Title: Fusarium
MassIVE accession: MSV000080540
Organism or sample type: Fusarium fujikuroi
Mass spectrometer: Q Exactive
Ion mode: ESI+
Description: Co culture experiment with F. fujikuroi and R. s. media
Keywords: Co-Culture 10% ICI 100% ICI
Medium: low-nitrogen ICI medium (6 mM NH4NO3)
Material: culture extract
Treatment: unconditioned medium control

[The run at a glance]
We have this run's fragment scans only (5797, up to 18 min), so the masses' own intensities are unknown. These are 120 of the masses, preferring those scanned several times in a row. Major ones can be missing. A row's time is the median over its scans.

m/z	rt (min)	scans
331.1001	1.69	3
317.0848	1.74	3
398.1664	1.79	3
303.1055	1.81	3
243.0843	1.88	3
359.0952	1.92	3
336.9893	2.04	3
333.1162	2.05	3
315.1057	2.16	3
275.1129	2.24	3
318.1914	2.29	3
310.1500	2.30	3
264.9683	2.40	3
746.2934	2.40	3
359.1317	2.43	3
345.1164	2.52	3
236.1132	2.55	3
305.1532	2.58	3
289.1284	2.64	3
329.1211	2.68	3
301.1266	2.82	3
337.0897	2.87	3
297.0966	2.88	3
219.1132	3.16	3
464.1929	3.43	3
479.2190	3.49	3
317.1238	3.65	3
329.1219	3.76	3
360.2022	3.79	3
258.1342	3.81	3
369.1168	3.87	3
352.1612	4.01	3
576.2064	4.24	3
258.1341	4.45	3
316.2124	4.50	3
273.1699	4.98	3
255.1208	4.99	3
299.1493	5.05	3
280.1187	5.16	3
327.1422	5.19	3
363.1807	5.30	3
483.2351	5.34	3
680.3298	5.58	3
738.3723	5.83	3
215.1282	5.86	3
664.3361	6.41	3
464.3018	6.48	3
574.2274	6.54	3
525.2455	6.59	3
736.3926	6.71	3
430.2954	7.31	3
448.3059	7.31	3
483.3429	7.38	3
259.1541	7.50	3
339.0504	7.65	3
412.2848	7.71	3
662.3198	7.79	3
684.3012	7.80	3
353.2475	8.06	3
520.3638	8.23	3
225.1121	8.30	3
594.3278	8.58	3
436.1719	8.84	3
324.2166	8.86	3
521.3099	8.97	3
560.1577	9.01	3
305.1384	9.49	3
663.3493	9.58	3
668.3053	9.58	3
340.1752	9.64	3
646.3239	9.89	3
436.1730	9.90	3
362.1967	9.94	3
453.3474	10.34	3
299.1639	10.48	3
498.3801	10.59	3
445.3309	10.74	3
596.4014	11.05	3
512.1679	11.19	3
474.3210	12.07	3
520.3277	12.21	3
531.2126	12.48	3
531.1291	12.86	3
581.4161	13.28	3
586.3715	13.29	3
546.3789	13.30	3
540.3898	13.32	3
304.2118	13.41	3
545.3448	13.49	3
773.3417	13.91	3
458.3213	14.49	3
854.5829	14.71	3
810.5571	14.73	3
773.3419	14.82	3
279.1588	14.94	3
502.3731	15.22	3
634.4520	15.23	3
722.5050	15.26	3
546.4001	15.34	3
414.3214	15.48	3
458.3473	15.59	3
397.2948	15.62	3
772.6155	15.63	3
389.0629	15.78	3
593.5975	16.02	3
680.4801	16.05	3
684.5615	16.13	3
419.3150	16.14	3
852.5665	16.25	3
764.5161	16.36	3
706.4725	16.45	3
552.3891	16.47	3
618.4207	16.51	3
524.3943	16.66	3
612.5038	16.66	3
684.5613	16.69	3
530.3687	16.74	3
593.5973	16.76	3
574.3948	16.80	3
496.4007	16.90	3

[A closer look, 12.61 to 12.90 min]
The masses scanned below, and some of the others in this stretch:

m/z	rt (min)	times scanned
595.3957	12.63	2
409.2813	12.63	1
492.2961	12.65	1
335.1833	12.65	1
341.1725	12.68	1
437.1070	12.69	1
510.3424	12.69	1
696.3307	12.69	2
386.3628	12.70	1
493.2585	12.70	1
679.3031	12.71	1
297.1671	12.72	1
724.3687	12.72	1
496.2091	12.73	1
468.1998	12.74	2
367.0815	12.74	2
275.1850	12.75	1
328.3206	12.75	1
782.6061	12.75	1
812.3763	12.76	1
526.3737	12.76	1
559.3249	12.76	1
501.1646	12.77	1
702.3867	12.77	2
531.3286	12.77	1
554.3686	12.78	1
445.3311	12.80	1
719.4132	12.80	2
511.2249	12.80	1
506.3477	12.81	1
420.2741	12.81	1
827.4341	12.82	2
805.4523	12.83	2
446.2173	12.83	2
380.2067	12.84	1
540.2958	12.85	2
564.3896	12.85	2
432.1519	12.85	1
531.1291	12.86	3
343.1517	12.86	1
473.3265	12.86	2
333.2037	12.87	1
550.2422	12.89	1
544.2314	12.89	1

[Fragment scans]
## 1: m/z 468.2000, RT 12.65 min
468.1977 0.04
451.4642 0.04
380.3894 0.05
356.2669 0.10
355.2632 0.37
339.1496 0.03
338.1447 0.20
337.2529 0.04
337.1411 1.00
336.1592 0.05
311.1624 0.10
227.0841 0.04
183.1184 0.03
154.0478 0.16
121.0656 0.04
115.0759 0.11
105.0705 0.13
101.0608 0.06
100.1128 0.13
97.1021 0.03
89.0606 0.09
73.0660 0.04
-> Likely formula C24H31NO7 ([M+Na]+, ion C24H31NNaO7+).
Peak assignments: 468.1977: precursor; 337.1411: C19H22NaO4+; 336.1592: C19H23NNaO3+; 311.1624: C18H24NaO3+; 154.0478: C5H9NNaO3+; 115.0759: C6H11O2+; 105.0705: C8H9+; 101.0608: C5H9O2+; 100.1128: C6H14N+

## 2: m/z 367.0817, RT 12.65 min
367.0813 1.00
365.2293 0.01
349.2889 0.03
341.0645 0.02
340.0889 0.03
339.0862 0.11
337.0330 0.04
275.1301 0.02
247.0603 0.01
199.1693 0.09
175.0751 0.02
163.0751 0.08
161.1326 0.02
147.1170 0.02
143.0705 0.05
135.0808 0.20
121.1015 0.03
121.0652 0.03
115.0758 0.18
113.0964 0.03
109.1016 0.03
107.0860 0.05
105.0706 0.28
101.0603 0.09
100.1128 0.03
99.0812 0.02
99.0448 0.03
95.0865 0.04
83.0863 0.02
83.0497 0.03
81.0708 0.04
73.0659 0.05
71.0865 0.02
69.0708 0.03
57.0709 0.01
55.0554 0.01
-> Small ions: 161.1326 C12H17+, 147.1170 C11H15+, 121.1015 C9H13+, 109.1016 C8H13+, 107.0860 C8H11+, 105.0706 C8H9+, 101.0603 C5H9O2+, 100.1128 C6H14N+, 99.0812 C6H11O+, 99.0448 C5H7O2+, 95.0865 C7H11+, 83.0863 C6H11+, 83.0497 C5H7O+, 81.0708 C6H9+, 73.0659 C4H9O+, 71.0865 C5H11+, 69.0708 C5H9+. Formula candidates: C12H19N2O9S+ 0.11. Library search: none.

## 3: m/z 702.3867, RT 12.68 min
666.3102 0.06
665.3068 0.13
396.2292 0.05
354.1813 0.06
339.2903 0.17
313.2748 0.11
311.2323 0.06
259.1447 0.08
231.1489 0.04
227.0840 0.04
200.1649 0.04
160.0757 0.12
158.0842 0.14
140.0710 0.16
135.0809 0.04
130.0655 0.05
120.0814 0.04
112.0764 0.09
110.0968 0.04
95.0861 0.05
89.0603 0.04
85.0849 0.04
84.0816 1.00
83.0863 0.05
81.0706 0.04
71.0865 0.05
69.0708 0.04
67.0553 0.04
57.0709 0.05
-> Tentative composition C39H52N5O7+.
Peak assignments: 396.2292: C23H30N3O3+; 354.1813: C20H24N3O3+; 339.2903: C21H39O3+; 313.2748: C19H37O3+; 259.1447: C15H19N2O2+; 160.0757: C10H10NO+; 158.0842: C10H10N2+•; 140.0710: C7H10NO2+; 135.0809: C9H11O+; 130.0655: C9H8N+; 112.0764: C6H10NO+; 95.0861: C7H11+; 84.0816: C5H10N+; 83.0863: C6H11+; 81.0706: C6H9+; 71.0865: C5H11+; 69.0708: C5H9+; 57.0709: C4H9+

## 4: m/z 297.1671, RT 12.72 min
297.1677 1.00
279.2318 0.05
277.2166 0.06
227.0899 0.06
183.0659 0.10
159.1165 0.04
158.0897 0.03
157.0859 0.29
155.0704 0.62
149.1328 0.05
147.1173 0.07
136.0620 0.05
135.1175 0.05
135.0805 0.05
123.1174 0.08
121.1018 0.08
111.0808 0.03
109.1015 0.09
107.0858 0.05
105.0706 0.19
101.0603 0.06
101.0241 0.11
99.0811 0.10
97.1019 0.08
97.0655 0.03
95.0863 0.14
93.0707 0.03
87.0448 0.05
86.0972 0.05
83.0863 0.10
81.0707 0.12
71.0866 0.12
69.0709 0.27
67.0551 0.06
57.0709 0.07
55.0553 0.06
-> Likely formula C14H26O5 ([M+Na]+, ion C14H26NaO5+). Another ion of the same compound would help confirm this.
Peak assignments: 297.1677: precursor; 227.0899: C9H16NaO5+; 159.1165: C12H15+; 157.0859: C8H13O3+; 155.0704: C8H11O3+; 149.1328: C11H17+; 147.1173: C11H15+; 135.1175: C10H15+; 135.0805: C9H11O+; 123.1174: C9H15+; 121.1018: C9H13+; 111.0808: C7H11O+; 109.1015: C8H13+; 107.0858: C8H11+; 105.0706: C8H9+; 101.0603: C5H9O2+; 101.0241: C4H5O3+; 99.0811: C6H11O+; 97.1019: C7H13+; 97.0655: C6H9O+; 95.0863: C7H11+; 93.0707: C7H9+; 87.0448: C4H7O2+; 83.0863: C6H11+; 81.0707: C6H9+; 71.0866: C5H11+; 69.0709: C5H9+; 67.0551: C5H7+; 57.0709: C4H9+; 55.0553: C4H7+

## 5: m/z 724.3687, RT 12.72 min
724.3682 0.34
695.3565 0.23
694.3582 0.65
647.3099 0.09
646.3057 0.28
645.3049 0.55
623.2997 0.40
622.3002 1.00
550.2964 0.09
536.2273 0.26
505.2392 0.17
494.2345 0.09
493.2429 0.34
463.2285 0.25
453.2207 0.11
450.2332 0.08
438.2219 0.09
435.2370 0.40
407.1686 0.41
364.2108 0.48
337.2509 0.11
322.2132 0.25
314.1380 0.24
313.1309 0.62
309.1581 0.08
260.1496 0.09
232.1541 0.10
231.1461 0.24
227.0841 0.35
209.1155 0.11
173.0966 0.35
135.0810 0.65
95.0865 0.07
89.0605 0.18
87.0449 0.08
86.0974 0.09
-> Losses from the precursor: CH2O to 694.3582. Small ions: 95.0865 C7H11+, 89.0605 C4H9O2+, 87.0449 C4H7O2+, 86.0974 C5H12N+. No confident formula. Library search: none.

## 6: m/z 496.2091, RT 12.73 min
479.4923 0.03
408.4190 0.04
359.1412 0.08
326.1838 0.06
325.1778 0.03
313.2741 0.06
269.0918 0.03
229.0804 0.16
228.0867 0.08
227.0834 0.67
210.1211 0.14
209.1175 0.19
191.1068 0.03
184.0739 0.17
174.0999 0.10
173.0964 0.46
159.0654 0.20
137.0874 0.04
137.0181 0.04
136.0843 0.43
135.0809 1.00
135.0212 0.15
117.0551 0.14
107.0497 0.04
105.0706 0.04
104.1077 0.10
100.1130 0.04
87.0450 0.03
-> [M+NH4]+ of C25H31ClO7; a weak lead is CC(=O)OCC(COc1ccc(C(C)(C)c2ccc(OCC(O)CCl)cc2)cc1)OC(C)=O or something close to it. Class: Benzene and substituted derivatives.
Possible structures for C25H31ClO7 [M+NH4]+ (probability): CC(=O)OCC(COc1ccc(C(C)(C)c2ccc(OCC(O)CCl)cc2)cc1)OC(C)=O: 0.39; CC(=O)OCC(O)COc1ccc(C(C)(C)c2ccc(OCC(CCl)OC(C)=O)cc2)cc1 (in silico): 0.03; none of these: 0.58
Peak assignments: 359.1412: C21H24ClO3+; 227.0834: C12H16ClO2+; 209.1175: C12H17O3+; 173.0964: C12H13O+; 159.0654: C7H11O4+; 135.0809: C9H11O+; 135.0212: C5H8ClO2+; 117.0551: C5H9O3+; 107.0497: C7H7O+

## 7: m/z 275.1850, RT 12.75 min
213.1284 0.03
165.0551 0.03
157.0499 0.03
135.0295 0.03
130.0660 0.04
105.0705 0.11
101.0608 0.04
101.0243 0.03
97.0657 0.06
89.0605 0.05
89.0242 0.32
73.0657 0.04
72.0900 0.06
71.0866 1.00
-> Comes out with scan 4, and together they fit one molecule, C14H26O5, as [M+Na]+ there and [M+H]+ here. The ion is then C14H27O5+.
Peak assignments: 105.0705: C8H9+; 97.0657: C6H9O+; 89.0605: C4H9O2+; 89.0242: C3H5O3+; 71.0866: C5H11+

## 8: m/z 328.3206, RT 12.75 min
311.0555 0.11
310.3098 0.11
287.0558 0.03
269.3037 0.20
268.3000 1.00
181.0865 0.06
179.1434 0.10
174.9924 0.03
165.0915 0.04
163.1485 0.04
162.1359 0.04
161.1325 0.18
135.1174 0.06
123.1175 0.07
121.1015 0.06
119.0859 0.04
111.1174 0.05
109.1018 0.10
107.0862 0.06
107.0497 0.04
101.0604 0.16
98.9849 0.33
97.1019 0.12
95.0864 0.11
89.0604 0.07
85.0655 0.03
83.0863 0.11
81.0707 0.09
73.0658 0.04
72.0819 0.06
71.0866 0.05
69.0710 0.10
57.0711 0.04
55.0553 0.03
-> Likely formula C20H41NO2 ([M+H]+, ion C20H42NO2+).
Peak assignments: 310.3098: C20H40NO+; 268.3000: C18H38N+; 179.1434: C12H19O+; 161.1325: C12H17+; 135.1174: C10H15+; 123.1175: C9H15+; 121.1015: C9H13+; 111.1174: C8H15+; 109.1018: C8H13+; 107.0862: C8H11+; 101.0604: C5H9O2+; 97.1019: C7H13+; 95.0864: C7H11+; 83.0863: C6H11+; 81.0707: C6H9+; 72.0819: C4H10N+; 71.0866: C5H11+; 69.0710: C5H9+

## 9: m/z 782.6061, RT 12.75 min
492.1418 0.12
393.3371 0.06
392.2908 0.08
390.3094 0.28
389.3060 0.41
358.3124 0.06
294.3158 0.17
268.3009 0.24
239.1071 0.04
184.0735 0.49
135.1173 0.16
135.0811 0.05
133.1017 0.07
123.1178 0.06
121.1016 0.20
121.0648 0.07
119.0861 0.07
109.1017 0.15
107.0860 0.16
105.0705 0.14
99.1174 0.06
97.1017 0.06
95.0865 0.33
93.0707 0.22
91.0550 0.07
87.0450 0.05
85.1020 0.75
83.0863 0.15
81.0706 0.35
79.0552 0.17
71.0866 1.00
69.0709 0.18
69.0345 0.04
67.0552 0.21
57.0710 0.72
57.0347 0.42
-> Tentative composition C45H85NO7P+. Class: Glycerophospholipids.
Peak assignments: 393.3371: C25H45O3+; 389.3060: C25H41O3+; 358.3124: C24H40NO+; 294.3158: C20H40N+; 268.3009: C18H38N+; 239.1071: C16H15O2+; 184.0735: C5H15NO4P+; 135.1173: C10H15+; 135.0811: C9H11O+; 133.1017: C10H13+; 123.1178: C9H15+; 121.1016: C9H13+; 121.0648: C8H9O+; 119.0861: C9H11+; 109.1017: C8H13+; 107.0860: C8H11+; 105.0705: C8H9+; 99.1174: C7H15+; 97.1017: C7H13+; 95.0865: C7H11+; 93.0707: C7H9+; 91.0550: C7H7+; 87.0450: C4H7O2+; 85.1020: C6H13+; 83.0863: C6H11+; 81.0706: C6H9+; 79.0552: C6H7+; 71.0866: C5H11+; 69.0709: C5H9+; 69.0345: C4H5O+; 67.0552: C5H7+; 57.0710: C4H9+; 57.0347: C3H5O+

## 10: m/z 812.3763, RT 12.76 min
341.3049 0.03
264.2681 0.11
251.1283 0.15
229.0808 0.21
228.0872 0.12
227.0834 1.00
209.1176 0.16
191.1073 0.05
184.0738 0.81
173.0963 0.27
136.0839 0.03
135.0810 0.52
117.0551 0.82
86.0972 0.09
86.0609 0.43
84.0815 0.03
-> Small ions: 117.0551 C5H9O3+, 86.0972 C5H12N+, 86.0609 C4H8NO+. No confident formula. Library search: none.

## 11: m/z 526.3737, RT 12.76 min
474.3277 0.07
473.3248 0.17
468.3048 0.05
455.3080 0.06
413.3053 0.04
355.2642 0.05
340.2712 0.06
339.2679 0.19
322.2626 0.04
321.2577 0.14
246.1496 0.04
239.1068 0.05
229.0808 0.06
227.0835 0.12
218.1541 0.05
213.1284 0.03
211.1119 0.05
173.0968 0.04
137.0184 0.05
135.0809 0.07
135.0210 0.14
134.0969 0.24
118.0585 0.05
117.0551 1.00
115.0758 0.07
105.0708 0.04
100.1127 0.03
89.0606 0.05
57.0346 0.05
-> Composition C29H52NO7+; not identified further. Class: Steroids and steroid derivatives.
Peak assignments: 473.3248: C29H45O5+; 413.3053: C27H41O3+; 246.1496: C15H20NO2+; 239.1068: C16H15O2+; 218.1541: C14H20NO+; 211.1119: C15H15O+; 135.0809: C9H11O+; 117.0551: C5H9O3+; 115.0758: C6H11O2+; 57.0346: C3H5O+

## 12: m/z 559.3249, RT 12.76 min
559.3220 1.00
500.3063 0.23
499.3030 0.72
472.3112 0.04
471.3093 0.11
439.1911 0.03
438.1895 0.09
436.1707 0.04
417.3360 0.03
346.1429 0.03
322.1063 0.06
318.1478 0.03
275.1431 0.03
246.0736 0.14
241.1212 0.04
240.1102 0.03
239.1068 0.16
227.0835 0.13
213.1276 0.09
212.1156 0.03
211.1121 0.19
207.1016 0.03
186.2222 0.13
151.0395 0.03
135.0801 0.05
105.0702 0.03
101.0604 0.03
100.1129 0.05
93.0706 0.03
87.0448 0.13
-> Likely formula C30H48O8 ([M+Na]+, ion C30H48NaO8+). Another ion of the same compound would help confirm this.
Peak assignments: 559.3220: precursor; 499.3030: C28H44NaO6+; 246.0736: C10H14O7+•; 241.1212: C14H18NaO2+; 239.1068: C16H15O2+; 213.1276: C15H17O+; 211.1121: C15H15O+; 151.0395: C8H7O3+; 135.0801: C9H11O+; 105.0702: C8H9+; 101.0604: C5H9O2+; 87.0448: C4H7O2+

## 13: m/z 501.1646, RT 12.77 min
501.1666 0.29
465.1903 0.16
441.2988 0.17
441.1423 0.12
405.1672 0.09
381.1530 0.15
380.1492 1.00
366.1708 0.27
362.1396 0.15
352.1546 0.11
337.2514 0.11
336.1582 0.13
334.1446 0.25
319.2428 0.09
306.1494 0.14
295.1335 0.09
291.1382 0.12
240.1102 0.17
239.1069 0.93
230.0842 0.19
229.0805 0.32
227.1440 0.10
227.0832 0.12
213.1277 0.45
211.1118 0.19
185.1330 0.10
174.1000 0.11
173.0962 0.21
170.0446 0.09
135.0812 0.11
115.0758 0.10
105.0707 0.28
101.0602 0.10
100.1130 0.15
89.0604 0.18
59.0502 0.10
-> Comes out with scan 6, and the two masses fit one molecule, C25H31ClO7, as [M+NH4]+ there and [M+Na]+ here. So this ion is probably C25H31ClNaO7+.
Peak assignments: 501.1666: precursor; 465.1903: C25H30NaO7+; 366.1708: C19H26O7+•; 352.1546: C18H24O7+•; 336.1582: C18H24O6+•; 239.1069: C16H15O2+; 227.1440: C16H19O+; 213.1277: C15H17O+; 211.1118: C15H15O+; 185.1330: C14H17+; 173.0962: C12H13O+; 135.0812: C9H11O+; 115.0758: C6H11O2+; 105.0707: C8H9+; 101.0602: C5H9O2+; 59.0502: C3H7O+

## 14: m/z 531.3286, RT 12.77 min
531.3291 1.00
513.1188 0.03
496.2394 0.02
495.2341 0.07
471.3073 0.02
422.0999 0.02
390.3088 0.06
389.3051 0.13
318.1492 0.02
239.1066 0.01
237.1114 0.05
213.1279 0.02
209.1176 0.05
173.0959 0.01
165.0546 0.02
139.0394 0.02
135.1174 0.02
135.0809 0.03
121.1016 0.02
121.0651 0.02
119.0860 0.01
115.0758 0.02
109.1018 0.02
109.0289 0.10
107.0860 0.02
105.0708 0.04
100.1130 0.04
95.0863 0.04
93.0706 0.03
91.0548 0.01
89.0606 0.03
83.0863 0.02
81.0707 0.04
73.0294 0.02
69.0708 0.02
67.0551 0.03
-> Likely formula C29H48O7 ([M+Na]+, ion C29H48NaO7+).
Peak assignments: 531.3291: precursor; 471.3073: C27H44NaO5+; 239.1066: C16H15O2+; 237.1114: C11H18NaO4+; 213.1279: C15H17O+; 209.1176: C12H17O3+; 173.0959: C12H13O+; 165.0546: C9H9O3+; 139.0394: C7H7O3+; 135.1174: C10H15+; 135.0809: C9H11O+; 121.1016: C9H13+; 121.0651: C8H9O+; 119.0860: C9H11+; 115.0758: C6H11O2+; 109.1018: C8H13+; 109.0289: C6H5O2+; 107.0860: C8H11+; 105.0708: C8H9+; 95.0863: C7H11+; 93.0706: C7H9+; 91.0548: C7H7+; 83.0863: C6H11+; 81.0707: C6H9+; 73.0294: C3H5O2+; 69.0708: C5H9+; 67.0551: C5H7+

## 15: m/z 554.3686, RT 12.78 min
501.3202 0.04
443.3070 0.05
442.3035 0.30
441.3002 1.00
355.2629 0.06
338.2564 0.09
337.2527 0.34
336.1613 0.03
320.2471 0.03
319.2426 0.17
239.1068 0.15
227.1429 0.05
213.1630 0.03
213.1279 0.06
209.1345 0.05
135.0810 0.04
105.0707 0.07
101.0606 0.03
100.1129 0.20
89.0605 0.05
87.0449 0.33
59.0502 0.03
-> Elutes with scan 12, and the two masses fit one molecule, C30H48O8, as [M+Na]+ there and [M+NH4]+ here. That would make the ion C30H52NO8+.
Peak assignments: 501.3202: C30H45O6+; 441.3002: C28H41O4+; 239.1068: C16H15O2+; 227.1429: C16H19O+; 213.1279: C15H17O+; 135.0810: C9H11O+; 105.0707: C8H9+; 87.0449: C4H7O2+

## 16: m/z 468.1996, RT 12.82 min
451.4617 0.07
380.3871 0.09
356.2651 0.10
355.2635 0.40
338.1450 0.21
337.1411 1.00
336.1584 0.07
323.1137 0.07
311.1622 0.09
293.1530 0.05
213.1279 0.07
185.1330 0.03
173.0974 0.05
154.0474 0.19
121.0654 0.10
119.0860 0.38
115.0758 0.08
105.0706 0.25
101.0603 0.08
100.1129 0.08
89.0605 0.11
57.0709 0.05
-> Likely formula C24H31NO7 ([M+Na]+, ion C24H31NNaO7+).
Peak assignments: 337.1411: C19H22NaO4+; 336.1584: C19H23NNaO3+; 323.1137: C16H19O7+; 311.1622: C18H24NaO3+; 213.1279: C15H17O+; 173.0974: C12H13O+; 154.0474: C5H9NNaO3+; 121.0654: C8H9O+; 119.0860: C9H11+; 115.0758: C6H11O2+; 105.0706: C8H9+; 101.0603: C5H9O2+; 100.1129: C6H14N+; 57.0709: C4H9+

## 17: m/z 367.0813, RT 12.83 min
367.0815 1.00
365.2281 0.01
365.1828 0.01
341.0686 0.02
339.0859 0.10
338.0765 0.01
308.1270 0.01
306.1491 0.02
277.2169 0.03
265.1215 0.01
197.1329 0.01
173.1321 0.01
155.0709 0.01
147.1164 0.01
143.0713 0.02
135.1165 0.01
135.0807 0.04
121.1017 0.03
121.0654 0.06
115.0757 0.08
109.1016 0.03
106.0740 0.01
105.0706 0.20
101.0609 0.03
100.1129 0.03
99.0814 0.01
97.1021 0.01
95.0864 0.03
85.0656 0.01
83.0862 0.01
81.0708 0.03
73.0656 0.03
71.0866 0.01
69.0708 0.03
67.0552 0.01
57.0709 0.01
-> Small ions: 143.0713 C7H11O3+, 121.1017 C9H13+, 121.0654 C8H9O+, 109.1016 C8H13+, 105.0706 C8H9+, 101.0609 C5H9O2+, 100.1129 C6H14N+, 97.1021 C7H13+, 95.0864 C7H11+, 83.0862 C6H11+, 81.0708 C6H9+, 73.0656 C4H9O+, 71.0866 C5H11+, 69.0708 C5H9+, 67.0552 C5H7+, 57.0709 C4H9+. No confident formula. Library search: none.

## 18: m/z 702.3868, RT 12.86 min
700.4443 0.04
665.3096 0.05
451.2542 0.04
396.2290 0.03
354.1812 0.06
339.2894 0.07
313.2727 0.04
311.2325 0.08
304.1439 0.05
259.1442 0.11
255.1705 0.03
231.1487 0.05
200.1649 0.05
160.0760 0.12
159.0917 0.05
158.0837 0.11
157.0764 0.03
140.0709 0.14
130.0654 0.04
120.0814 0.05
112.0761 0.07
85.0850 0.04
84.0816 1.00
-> Tentative composition C39H52N5O7+.
Peak assignments: 354.1812: C20H24N3O3+; 339.2894: C21H39O3+; 304.1439: C19H18N3O+; 259.1442: C15H19N2O2+; 200.1649: C11H22NO2+; 160.0760: C10H10NO+; 159.0917: C10H11N2+; 158.0837: C10H10N2+•; 140.0709: C7H10NO2+; 130.0654: C9H8N+; 120.0814: C8H10N+; 112.0761: C6H10NO+; 84.0816: C5H10N+

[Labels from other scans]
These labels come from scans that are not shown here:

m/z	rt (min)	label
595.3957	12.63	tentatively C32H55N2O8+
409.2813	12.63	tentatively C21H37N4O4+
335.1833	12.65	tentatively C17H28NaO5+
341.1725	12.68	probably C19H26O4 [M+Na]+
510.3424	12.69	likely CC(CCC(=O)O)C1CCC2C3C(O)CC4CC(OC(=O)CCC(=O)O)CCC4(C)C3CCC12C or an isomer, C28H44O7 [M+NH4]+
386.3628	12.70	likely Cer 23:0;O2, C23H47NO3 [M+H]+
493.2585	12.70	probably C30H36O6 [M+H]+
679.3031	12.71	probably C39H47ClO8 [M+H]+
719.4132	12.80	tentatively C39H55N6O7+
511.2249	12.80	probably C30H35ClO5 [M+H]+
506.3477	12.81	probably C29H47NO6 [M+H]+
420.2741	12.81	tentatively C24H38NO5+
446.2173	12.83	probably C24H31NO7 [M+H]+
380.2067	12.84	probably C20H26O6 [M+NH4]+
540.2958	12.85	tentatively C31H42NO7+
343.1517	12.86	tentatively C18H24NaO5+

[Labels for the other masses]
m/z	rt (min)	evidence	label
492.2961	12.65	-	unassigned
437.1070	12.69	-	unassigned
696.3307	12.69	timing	probably [M+NH4]+ of the molecule that gives 679.3031 (C39H47ClO8)
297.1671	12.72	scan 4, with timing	probably [M+Na]+ of the molecule that gives 275.1850 (C14H26O5)
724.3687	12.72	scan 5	unassigned
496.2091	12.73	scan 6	tentatively CC(=O)OCC(COc1ccc(C(C)(C)c2ccc(OCC(O)CCl)cc2)cc1)OC(C)=O or an isomer, C25H31ClO7 [M+NH4]+
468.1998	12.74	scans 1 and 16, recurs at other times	probably C24H31NO7 [M+Na]+ (perhaps background, or a peak's tail)
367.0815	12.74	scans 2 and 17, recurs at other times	unassigned (perhaps background, or a peak's tail)
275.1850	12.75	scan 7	probably C14H26O5 [M+H]+
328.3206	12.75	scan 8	probably C20H41NO2 [M+H]+
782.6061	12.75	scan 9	tentatively C45H85NO7P+
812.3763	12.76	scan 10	unassigned
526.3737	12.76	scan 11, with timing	probably [M+NH4]+ of the molecule that gives 531.3286 (C29H48O7)
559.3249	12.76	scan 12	probably C30H48O8 [M+Na]+
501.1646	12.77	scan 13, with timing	probably [M+Na]+ of the molecule that gives 496.2091 (C25H31ClO7)
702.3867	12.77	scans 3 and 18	tentatively C39H52N5O7+
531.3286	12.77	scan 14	probably C29H48O7 [M+Na]+
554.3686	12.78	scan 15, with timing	probably [M+NH4]+ of the molecule that gives 559.3249 (C30H48O8)
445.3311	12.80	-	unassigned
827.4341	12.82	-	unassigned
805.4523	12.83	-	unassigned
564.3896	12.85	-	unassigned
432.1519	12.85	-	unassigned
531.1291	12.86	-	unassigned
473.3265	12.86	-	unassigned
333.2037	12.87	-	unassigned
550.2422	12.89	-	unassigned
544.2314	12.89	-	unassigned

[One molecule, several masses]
- At 12.71 min, 2 masses probably come from one molecule, C39H47ClO8: 679.3031 [M+H]+ and 696.3307 [M+NH4]+.
- At 12.73 min, 2 masses probably come from one molecule, tentatively CC(=O)OCC(COc1ccc(C(C)(C)c2ccc(OCC(O)CCl)cc2)cc1)OC(C)=O or an isomer (C25H31ClO7): 496.2091 [M+NH4]+ and 501.1646 [M+Na]+.
- At 12.75 min, 2 masses probably come from one molecule, C14H26O5: 275.1850 [M+H]+ and 297.1671 [M+Na]+.
- At 12.76 min, 2 masses probably come from one molecule, C30H48O8: 559.3249 [M+Na]+ and 554.3686 [M+NH4]+.
- At 12.77 min, 2 masses probably come from one molecule, C29H48O7: 531.3286 [M+Na]+ and 526.3737 [M+NH4]+.